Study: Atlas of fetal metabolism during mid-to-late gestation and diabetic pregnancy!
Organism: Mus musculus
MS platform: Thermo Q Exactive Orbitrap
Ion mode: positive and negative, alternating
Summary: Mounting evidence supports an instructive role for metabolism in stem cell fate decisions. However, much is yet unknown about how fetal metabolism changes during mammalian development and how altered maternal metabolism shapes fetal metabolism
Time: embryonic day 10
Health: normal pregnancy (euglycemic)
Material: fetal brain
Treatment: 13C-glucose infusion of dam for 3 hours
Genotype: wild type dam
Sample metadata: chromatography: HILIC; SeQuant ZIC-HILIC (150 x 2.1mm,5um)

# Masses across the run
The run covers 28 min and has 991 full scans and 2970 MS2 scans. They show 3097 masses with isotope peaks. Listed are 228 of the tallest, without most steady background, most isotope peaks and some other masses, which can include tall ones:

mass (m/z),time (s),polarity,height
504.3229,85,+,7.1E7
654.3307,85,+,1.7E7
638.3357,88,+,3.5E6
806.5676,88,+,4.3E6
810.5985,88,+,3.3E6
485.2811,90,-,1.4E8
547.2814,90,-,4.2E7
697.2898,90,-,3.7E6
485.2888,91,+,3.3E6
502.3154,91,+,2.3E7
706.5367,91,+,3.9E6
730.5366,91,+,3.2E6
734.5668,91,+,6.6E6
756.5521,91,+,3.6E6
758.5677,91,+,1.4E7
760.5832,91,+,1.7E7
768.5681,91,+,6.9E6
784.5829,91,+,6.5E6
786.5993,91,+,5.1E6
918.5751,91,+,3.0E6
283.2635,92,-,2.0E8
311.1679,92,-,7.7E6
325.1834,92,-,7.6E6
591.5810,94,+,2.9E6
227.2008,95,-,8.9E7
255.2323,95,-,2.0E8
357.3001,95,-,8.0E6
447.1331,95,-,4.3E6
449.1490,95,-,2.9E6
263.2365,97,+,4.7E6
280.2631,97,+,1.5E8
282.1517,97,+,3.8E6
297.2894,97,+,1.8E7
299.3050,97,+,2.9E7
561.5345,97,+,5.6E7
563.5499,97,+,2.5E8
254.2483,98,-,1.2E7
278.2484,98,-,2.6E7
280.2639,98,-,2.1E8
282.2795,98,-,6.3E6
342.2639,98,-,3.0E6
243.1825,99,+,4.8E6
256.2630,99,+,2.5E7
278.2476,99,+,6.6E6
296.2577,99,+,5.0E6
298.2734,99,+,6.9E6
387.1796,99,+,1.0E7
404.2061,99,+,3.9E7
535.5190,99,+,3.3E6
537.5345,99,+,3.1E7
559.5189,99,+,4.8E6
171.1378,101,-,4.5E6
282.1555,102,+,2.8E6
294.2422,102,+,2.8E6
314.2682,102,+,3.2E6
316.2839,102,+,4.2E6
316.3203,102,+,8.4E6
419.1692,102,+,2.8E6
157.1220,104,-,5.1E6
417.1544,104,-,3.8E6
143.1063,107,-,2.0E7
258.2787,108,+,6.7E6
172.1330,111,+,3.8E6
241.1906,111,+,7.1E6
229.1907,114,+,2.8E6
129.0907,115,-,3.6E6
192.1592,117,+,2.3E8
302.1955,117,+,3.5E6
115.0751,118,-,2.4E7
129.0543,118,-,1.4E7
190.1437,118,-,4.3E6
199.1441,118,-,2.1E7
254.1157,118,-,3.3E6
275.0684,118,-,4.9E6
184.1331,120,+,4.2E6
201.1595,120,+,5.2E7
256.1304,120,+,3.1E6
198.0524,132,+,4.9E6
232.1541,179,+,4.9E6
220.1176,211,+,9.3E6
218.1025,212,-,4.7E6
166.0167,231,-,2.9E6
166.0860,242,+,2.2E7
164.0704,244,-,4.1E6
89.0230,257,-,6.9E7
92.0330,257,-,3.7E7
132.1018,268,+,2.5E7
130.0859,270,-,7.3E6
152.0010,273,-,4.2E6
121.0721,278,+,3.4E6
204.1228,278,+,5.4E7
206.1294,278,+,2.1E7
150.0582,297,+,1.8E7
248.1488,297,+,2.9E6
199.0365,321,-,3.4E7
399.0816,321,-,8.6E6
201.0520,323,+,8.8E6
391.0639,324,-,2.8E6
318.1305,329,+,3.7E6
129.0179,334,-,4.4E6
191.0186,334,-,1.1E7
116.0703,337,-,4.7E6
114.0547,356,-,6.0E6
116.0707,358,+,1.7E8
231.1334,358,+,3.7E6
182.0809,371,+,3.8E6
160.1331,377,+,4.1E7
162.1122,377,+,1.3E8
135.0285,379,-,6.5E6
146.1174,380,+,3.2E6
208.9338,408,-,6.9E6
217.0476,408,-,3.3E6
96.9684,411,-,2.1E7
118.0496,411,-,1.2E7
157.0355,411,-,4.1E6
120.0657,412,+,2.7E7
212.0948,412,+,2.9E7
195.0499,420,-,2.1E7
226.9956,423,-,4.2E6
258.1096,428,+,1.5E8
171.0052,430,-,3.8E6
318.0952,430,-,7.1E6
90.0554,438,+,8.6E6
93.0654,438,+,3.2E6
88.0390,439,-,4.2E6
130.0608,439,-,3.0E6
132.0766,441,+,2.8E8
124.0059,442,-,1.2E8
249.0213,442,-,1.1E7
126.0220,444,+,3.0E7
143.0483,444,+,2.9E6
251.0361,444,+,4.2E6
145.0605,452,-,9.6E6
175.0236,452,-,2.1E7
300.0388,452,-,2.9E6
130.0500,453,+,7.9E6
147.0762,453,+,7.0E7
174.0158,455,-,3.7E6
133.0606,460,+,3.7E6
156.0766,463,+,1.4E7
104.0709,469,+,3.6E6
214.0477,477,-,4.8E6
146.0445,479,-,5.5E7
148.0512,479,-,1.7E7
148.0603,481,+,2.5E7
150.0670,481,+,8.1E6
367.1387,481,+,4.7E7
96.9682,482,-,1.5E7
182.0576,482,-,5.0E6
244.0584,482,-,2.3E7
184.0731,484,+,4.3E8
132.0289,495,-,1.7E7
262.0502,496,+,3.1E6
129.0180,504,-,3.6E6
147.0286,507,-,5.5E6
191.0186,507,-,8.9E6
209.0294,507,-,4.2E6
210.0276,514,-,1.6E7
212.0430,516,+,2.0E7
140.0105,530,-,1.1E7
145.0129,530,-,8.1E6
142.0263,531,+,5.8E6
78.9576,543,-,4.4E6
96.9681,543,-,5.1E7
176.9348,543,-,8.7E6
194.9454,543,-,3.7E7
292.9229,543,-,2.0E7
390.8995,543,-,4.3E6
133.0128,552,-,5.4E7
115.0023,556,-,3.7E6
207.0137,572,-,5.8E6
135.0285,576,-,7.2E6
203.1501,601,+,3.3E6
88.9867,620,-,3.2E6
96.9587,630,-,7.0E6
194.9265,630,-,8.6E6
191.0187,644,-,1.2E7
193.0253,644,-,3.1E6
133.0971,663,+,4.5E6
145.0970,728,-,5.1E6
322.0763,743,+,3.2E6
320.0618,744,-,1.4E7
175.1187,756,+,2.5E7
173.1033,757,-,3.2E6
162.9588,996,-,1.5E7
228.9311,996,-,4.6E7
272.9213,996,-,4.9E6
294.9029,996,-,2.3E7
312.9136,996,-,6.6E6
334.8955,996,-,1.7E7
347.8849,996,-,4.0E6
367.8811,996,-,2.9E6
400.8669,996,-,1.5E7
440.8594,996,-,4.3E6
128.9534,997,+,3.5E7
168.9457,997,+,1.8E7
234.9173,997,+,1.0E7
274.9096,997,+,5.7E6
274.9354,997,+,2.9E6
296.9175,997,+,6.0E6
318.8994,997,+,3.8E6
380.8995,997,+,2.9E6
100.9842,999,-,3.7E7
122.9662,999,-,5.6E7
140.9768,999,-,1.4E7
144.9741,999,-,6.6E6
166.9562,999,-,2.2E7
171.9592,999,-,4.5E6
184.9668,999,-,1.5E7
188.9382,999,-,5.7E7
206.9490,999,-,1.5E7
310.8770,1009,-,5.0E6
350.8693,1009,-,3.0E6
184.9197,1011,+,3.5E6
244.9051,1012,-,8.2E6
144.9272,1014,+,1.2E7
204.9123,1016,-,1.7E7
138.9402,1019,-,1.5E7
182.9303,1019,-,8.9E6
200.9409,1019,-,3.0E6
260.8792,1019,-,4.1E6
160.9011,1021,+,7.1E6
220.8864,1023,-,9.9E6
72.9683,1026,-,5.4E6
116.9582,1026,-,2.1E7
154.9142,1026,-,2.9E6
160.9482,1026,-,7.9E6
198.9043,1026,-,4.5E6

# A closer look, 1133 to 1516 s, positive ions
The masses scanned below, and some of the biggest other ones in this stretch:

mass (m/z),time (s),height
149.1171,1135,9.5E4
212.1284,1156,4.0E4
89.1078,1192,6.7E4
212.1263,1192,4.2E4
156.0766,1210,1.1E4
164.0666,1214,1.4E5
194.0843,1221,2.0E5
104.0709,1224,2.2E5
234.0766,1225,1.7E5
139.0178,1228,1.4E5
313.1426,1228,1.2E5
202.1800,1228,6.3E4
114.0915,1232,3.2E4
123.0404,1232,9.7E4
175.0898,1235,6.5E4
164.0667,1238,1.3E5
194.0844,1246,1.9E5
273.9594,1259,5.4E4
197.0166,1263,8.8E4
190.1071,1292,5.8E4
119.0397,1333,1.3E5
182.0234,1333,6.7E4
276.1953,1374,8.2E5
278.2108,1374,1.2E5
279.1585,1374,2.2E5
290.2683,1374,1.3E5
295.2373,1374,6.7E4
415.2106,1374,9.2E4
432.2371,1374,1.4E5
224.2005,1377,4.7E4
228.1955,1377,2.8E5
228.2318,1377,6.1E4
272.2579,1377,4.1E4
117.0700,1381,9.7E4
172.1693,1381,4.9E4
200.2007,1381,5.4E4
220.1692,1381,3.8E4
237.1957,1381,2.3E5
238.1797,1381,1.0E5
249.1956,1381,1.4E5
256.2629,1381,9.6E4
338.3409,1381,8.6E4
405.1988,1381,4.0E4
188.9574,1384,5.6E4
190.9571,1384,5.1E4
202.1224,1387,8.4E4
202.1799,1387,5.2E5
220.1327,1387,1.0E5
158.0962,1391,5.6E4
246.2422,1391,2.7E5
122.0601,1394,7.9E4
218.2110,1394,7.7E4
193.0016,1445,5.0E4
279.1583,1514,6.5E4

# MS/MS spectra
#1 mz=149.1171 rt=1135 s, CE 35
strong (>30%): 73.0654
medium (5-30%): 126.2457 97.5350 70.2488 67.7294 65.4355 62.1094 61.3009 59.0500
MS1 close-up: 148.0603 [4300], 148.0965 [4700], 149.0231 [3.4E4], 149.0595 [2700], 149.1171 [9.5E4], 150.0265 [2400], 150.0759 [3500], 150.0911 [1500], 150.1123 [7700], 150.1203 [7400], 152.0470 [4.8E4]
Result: C7H17O3+; most likely C7H16O3 as [M+H]+. No structure assigned. Class: Organooxygen compounds.
Candidates for C7H16O3 [M+H]+, with the chance of each: 1-(1-methoxypropan-2-yloxy)propan-2-ol, COCC(C)OCC(C)O 0.21; 2-(2-methoxypropoxy)propan-1-ol, COC(C)COC(C)CO 0.03; not listed 0.76
Peak formulas, by exact mass: 73.0654 = C4H9O+ (C3H8O2 lost); 59.0500 = C3H7O+ (C4H10O2 lost)

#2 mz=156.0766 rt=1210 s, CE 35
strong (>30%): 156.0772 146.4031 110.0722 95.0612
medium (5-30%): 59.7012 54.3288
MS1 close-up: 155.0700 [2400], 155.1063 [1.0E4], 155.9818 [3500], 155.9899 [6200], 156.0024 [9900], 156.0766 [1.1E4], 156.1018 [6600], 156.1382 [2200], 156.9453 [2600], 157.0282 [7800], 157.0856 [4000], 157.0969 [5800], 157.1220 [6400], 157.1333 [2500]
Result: Likely histidine, NC(Cc1c[nH]cn1)C(=O)O or a close isomer (C6H9N3O2, [M+H]+). Class: Carboxylic acids and derivatives. The spectrum may be mixed.
Candidates for C6H9N3O2 [M+H]+, with the chance of each: histidine, NC(Cc1c[nH]cn1)C(=O)O 0.37; NC(Cc1cn2n1C2)C(=O)O 0.03; 2-amino-3-(4H-pyrazol-3-yl)propanoic acid, NC(CC1=NN=CC1)C(=O)O 0.03; not listed 0.57
Peak formulas, by exact mass: 156.0772 = precursor; 110.0722 = C5H8N3+ (CH2O2 lost); 95.0612 = C5H7N2+ (CH3NO2 lost)

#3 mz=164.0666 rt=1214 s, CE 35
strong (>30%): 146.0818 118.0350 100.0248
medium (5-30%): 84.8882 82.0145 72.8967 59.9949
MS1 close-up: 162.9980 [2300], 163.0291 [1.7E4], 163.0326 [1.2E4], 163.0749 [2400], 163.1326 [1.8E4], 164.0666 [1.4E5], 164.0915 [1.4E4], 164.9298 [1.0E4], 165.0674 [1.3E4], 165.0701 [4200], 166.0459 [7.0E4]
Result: Probably not a sample metabolite as such: magnesium adduct ion, MgC6H10N3O+.

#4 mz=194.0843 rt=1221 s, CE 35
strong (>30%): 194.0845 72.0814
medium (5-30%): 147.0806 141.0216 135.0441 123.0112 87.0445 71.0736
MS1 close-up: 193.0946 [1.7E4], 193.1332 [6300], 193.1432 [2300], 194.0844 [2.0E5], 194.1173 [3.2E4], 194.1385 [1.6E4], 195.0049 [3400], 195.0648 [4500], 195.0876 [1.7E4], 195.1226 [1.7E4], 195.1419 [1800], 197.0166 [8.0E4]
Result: Ion formula probably C7H16NO3S+.
Peak formulas, by exact mass: 194.0845 = precursor; 123.0112 = C3H7O3S+ (C4H9N lost); 87.0445 = C4H7O2+; 72.0814 = C4H10N+

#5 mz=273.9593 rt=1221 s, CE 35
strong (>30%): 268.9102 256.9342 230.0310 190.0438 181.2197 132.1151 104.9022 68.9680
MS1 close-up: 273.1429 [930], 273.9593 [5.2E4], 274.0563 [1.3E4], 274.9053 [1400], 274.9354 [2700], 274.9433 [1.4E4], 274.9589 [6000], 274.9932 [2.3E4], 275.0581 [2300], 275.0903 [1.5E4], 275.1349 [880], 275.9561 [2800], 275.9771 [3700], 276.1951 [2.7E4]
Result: Ion formula probably C5H6ClN5NaOS2+. A better scan would help confirm this. Some main peaks are unassigned, so the spectrum may be mixed.

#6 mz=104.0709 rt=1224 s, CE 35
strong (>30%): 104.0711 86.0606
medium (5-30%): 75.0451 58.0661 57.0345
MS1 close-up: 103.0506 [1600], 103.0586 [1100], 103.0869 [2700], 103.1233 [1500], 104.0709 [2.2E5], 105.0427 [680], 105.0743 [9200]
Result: Tentatively 3-aminoisobutanoic acid, CC(CN)C(=O)O (C4H9NO2, [M+H]+).
Candidates for C4H9NO2 [M+H]+, with the chance of each: 3-aminoisobutanoic acid, CC(CN)C(=O)O 0.62; not listed 0.38
Peak formulas, by exact mass: 104.0711 = precursor; 86.0606 = C4H8NO+ (H2O lost); 75.0451 = C3H7O2+ (CH3N lost); 58.0661 = C3H8N+ (CH2O2 lost); 57.0345 = C3H5O+ (CH5NO lost)

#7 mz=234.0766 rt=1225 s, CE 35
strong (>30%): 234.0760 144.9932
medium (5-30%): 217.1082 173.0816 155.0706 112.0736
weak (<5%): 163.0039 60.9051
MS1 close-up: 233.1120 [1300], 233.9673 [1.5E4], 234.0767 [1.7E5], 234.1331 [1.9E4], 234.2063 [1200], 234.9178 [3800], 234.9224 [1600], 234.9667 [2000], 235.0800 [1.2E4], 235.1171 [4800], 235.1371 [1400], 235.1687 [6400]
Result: Tentatively C[N+](C)(CCO)CCCS(=O)(=O)[O-] (C7H17NO4S, [M+Na]+). Class: Organic sulfonic acids and derivatives.
Candidates for C7H17NO4S [M+Na]+, with the chance of each: C[N+](C)(CCO)CCCS(=O)(=O)[O-] 0.59; not listed 0.41
Peak formulas, by exact mass: 234.0760 = precursor; 163.0039 = C3H8NaO4S+ (C4H9N lost); 144.9932 = C3H6NaO3S+ (C4H11NO lost); 112.0736 = C4H11NNaO+

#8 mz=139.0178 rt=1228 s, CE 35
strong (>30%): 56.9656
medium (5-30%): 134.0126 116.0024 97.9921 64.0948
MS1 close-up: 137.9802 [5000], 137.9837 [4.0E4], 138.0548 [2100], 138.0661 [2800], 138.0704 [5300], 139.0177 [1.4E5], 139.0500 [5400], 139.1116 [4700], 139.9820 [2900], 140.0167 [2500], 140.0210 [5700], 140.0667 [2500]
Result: Probably not a sample metabolite as such: calcium adduct ion, CaC4H7N2O+. A better scan would help confirm this.

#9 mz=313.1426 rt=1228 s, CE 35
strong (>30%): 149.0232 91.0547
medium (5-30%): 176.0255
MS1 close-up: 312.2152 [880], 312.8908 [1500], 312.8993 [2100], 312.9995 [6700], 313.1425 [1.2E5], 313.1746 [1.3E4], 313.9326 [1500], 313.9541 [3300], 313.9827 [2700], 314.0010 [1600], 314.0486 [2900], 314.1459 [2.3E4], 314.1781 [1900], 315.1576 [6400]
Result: Likely Benzyl butyl phthalate, CCCCOC(=O)c1ccccc1C(=O)OCc1ccccc1 or a close isomer (C19H20O4, [M+H]+). Class: Benzene and substituted derivatives.
Peak formulas, by exact mass: 149.0232 = C8H5O3+; 91.0547 = C7H7+

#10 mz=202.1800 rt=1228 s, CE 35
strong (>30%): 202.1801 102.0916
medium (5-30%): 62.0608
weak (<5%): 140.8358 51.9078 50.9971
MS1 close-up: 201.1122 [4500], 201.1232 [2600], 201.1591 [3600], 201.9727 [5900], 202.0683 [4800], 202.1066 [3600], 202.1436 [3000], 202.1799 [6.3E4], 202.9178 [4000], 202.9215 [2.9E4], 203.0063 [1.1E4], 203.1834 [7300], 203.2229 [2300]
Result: [M+H]+ of C11H23NO2, probably 4-Hydroxy-1-(2-hydroxyethyl)-2,2,6,6-tetramethylpiperidine, CC1(C)CC(O)CC(C)(C)N1CCO.
Candidates for C11H23NO2 [M+H]+, with the chance of each: 4-Hydroxy-1-(2-hydroxyethyl)-2,2,6,6-tetramethylpiperidine, CC1(C)CC(O)CC(C)(C)N1CCO 0.77; not listed 0.23
Peak formulas, by exact mass: 202.1801 = precursor; 102.0916 = C5H12NO+; 62.0608 = C2H8NO+

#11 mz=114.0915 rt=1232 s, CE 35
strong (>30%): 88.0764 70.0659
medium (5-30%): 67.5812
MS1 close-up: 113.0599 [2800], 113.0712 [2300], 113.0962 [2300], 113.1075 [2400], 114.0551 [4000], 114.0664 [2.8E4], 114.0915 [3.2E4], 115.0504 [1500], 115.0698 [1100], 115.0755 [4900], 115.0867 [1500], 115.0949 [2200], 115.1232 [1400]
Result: C6H12NO+; most likely C6H11NO as [M+H]+. No structure assigned. The spectrum may be mixed.
Candidates for C6H13NO2 [M+H-H2O]+, with the chance of each: 4-(2-Hydroxyethyl)morpholine, OCCN1CCOCC1 0.16; not listed 0.84
Peak formulas, by exact mass: 88.0764 = C4H10NO+ (C2H2 lost); 70.0659 = C4H8N+ (C2H4O lost)

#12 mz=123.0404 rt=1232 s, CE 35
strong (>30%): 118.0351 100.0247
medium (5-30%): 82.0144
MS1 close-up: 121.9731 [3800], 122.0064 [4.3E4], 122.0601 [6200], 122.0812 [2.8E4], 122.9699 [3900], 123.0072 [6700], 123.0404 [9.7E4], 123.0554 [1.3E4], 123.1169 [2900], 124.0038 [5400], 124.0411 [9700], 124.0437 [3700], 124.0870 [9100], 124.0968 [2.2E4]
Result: Probably not a sample metabolite as such: magnesium adduct ion, MgC4H7N2O+.

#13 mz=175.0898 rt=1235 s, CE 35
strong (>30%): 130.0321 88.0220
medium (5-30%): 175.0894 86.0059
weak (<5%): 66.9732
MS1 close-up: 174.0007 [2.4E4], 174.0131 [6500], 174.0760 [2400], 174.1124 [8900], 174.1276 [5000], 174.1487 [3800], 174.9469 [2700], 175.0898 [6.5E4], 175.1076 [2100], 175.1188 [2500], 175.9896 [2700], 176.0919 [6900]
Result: Tentatively N,N-dimethylmorpholine-4-carbothioamide, CN(C)C(=S)N1CCOCC1 (C7H14N2OS, [M+H]+).
Candidates for C7H14N2OS [M+H]+, with the chance of each: N,N-dimethylmorpholine-4-carbothioamide, CN(C)C(=S)N1CCOCC1 0.59; not listed 0.41
Peak formulas, by exact mass: 175.0894 = precursor; 130.0321 = C5H8NOS+ (C2H7N lost); 88.0220 = C3H6NS+ (C4H9NO lost); 86.0059 = C3H4NS+ (C4H11NO lost)

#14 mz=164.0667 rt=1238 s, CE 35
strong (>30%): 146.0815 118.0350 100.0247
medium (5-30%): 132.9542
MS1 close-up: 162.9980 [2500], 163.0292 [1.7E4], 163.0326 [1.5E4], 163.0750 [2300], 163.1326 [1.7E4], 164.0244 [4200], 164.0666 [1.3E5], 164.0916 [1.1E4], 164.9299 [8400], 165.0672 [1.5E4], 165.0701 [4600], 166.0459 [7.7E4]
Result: Probably not a sample metabolite as such: magnesium adduct ion, MgC6H10N3O+.

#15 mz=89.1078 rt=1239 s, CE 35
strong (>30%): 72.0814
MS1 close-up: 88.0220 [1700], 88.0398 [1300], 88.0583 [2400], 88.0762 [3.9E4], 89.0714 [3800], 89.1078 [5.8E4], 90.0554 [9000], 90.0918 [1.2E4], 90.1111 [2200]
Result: C4H13N2+; most likely C4H12N2 as [M+H]+. No structure assigned. Class: Organonitrogen compounds.
Candidates for C4H12N2 [M+H]+, with the chance of each: Putrescine, NCCCCN 0.14; 1,1-Dimethylethylenediamine, CN(C)CCN 0.04; N'-methylpropane-1,3-diamine, CNCCCN 0.03; not listed 0.79
Peak formulas, by exact mass: 72.0814 = C4H10N+ (NH3 lost)

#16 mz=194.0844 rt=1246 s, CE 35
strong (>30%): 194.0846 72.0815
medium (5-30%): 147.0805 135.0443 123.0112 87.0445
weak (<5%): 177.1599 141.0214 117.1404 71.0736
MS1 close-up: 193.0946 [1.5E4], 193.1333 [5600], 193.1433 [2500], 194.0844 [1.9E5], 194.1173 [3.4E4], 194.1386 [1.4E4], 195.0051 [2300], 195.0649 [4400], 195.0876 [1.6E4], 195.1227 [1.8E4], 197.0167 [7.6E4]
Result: Ion formula probably C7H16NO3S+.
Peak formulas, by exact mass: 194.0846 = precursor; 123.0112 = C3H7O3S+ (C4H9N lost); 87.0445 = C4H7O2+; 72.0815 = C4H10N+

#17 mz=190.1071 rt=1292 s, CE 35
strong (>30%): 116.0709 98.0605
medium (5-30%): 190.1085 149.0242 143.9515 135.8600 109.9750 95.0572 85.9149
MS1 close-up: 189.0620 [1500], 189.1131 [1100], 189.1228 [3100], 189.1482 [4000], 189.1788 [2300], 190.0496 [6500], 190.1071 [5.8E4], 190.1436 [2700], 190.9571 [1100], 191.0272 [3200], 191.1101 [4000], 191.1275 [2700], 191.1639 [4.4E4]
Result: Ion formula C8H16NO4+; adduct and structure open. Class: Carboxylic acids and derivatives. A better scan would help confirm this.
Peak formulas, by exact mass: 190.1085 = precursor; 116.0709 = C5H10NO2+ (C3H6O2 lost); 98.0605 = C5H8NO+ (C3H8O3 lost)

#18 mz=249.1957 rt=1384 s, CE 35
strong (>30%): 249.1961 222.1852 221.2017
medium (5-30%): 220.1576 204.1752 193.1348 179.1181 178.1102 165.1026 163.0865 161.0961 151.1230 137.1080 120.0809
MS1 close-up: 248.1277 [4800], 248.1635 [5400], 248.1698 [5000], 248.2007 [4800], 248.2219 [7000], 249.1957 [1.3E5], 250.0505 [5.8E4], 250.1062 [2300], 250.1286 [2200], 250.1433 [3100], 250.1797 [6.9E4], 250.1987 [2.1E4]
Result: Ion formula C15H25N2O+; adduct and structure open.
Peak formulas, by exact mass: 249.1961 = precursor; 222.1852 = C14H24NO+ (HCN lost); 221.2017 = C14H25N2+ (CO lost); 204.1752 = C14H22N+ (CH3NO lost); 193.1348 = C11H17N2O+ (C4H8 lost); 179.1181 = C10H15N2O+ (C5H10 lost); 165.1026 = C9H13N2O+ (C6H12 lost); 163.0865 = C9H11N2O+ (C6H14 lost); 161.0961 = C11H13O+ (C4H12N2 lost); 151.1230 = C9H15N2+ (C6H10O lost); 137.1080 = C8H13N2+; 120.0809 = C8H10N+

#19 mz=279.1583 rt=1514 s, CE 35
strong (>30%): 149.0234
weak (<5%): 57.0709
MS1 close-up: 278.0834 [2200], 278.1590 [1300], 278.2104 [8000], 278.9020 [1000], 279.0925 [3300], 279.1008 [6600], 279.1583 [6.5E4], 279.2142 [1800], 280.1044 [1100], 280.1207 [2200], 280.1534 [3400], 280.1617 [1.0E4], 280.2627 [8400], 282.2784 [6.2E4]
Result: C16H23O4+; most likely C16H22O4 as [M+H]+. No structure assigned. Class: Benzene and substituted derivatives.
Peak formulas, by exact mass: 149.0234 = C8H5O3+; 57.0709 = C4H9+

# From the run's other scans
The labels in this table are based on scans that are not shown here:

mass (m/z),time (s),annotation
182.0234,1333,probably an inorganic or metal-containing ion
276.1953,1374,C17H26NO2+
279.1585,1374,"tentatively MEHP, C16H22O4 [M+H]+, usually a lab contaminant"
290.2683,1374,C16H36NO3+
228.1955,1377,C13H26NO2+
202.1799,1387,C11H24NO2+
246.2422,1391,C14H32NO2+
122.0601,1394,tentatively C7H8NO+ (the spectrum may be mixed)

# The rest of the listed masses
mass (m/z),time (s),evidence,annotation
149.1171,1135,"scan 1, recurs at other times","probably C7H16O3 [M+H]+ (perhaps background, or a peak's tail)"
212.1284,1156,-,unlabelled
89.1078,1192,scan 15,probably C4H12N2 [M+H]+
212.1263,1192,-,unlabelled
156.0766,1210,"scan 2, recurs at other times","likely histidine or an isomer, C6H9N3O2 [M+H]+ (the spectrum may be mixed) (perhaps background, or a peak's tail)"
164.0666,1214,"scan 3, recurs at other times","probably a magnesium adduct ion (perhaps background, or a peak's tail)"
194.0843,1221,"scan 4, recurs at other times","tentatively C7H16NO3S+ (perhaps background, or a peak's tail)"
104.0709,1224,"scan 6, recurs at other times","tentatively 3-aminoisobutanoic acid, C4H9NO2 [M+H]+ (perhaps background, or a peak's tail)"
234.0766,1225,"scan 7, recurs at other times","tentatively C[N+](C)(CCO)CCCS(=O)(=O)[O-], C7H17NO4S [M+Na]+, usually a lab contaminant (perhaps background, or a peak's tail)"
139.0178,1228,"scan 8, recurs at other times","probably a calcium adduct ion (perhaps background, or a peak's tail)"
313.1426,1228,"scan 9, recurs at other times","likely Benzyl butyl phthalate or an isomer, C19H20O4 [M+H]+, usually a lab contaminant (perhaps background, or a peak's tail)"
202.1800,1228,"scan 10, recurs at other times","likely 4-Hydroxy-1-(2-hydroxyethyl)-2,2,6,6-tetramethylpiperidine, C11H23NO2 [M+H]+, usually a lab contaminant (perhaps background, or a peak's tail)"
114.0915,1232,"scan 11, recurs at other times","probably C6H11NO [M+H]+ (the spectrum may be mixed) (perhaps background, or a peak's tail)"
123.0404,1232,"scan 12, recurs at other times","probably a magnesium adduct ion (perhaps background, or a peak's tail)"
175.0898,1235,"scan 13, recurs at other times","tentatively N,N-dimethylmorpholine-4-carbothioamide, C7H14N2OS [M+H]+ (perhaps background, or a peak's tail)"
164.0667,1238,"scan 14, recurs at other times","probably a magnesium adduct ion (perhaps background, or a peak's tail)"
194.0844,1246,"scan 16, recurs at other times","tentatively C7H16NO3S+ (perhaps background, or a peak's tail)"
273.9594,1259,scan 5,tentatively C5H6ClN5NaOS2+ (the spectrum may be mixed)
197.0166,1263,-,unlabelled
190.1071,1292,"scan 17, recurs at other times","probably C8H16NO4+ (perhaps background, or a peak's tail)"
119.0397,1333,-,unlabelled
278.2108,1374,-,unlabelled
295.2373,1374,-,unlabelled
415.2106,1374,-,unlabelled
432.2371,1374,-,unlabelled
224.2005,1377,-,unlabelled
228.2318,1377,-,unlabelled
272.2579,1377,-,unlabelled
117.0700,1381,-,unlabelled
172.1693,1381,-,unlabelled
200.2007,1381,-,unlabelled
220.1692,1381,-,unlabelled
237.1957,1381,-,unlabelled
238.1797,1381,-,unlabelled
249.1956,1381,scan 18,C15H25N2O+
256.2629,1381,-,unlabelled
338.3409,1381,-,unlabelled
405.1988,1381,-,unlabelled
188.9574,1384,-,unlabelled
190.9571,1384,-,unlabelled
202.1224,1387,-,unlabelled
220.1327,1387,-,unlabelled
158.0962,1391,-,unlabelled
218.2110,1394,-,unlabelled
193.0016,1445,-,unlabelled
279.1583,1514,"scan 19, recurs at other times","probably C16H22O4 [M+H]+ (perhaps background, or a peak's tail)"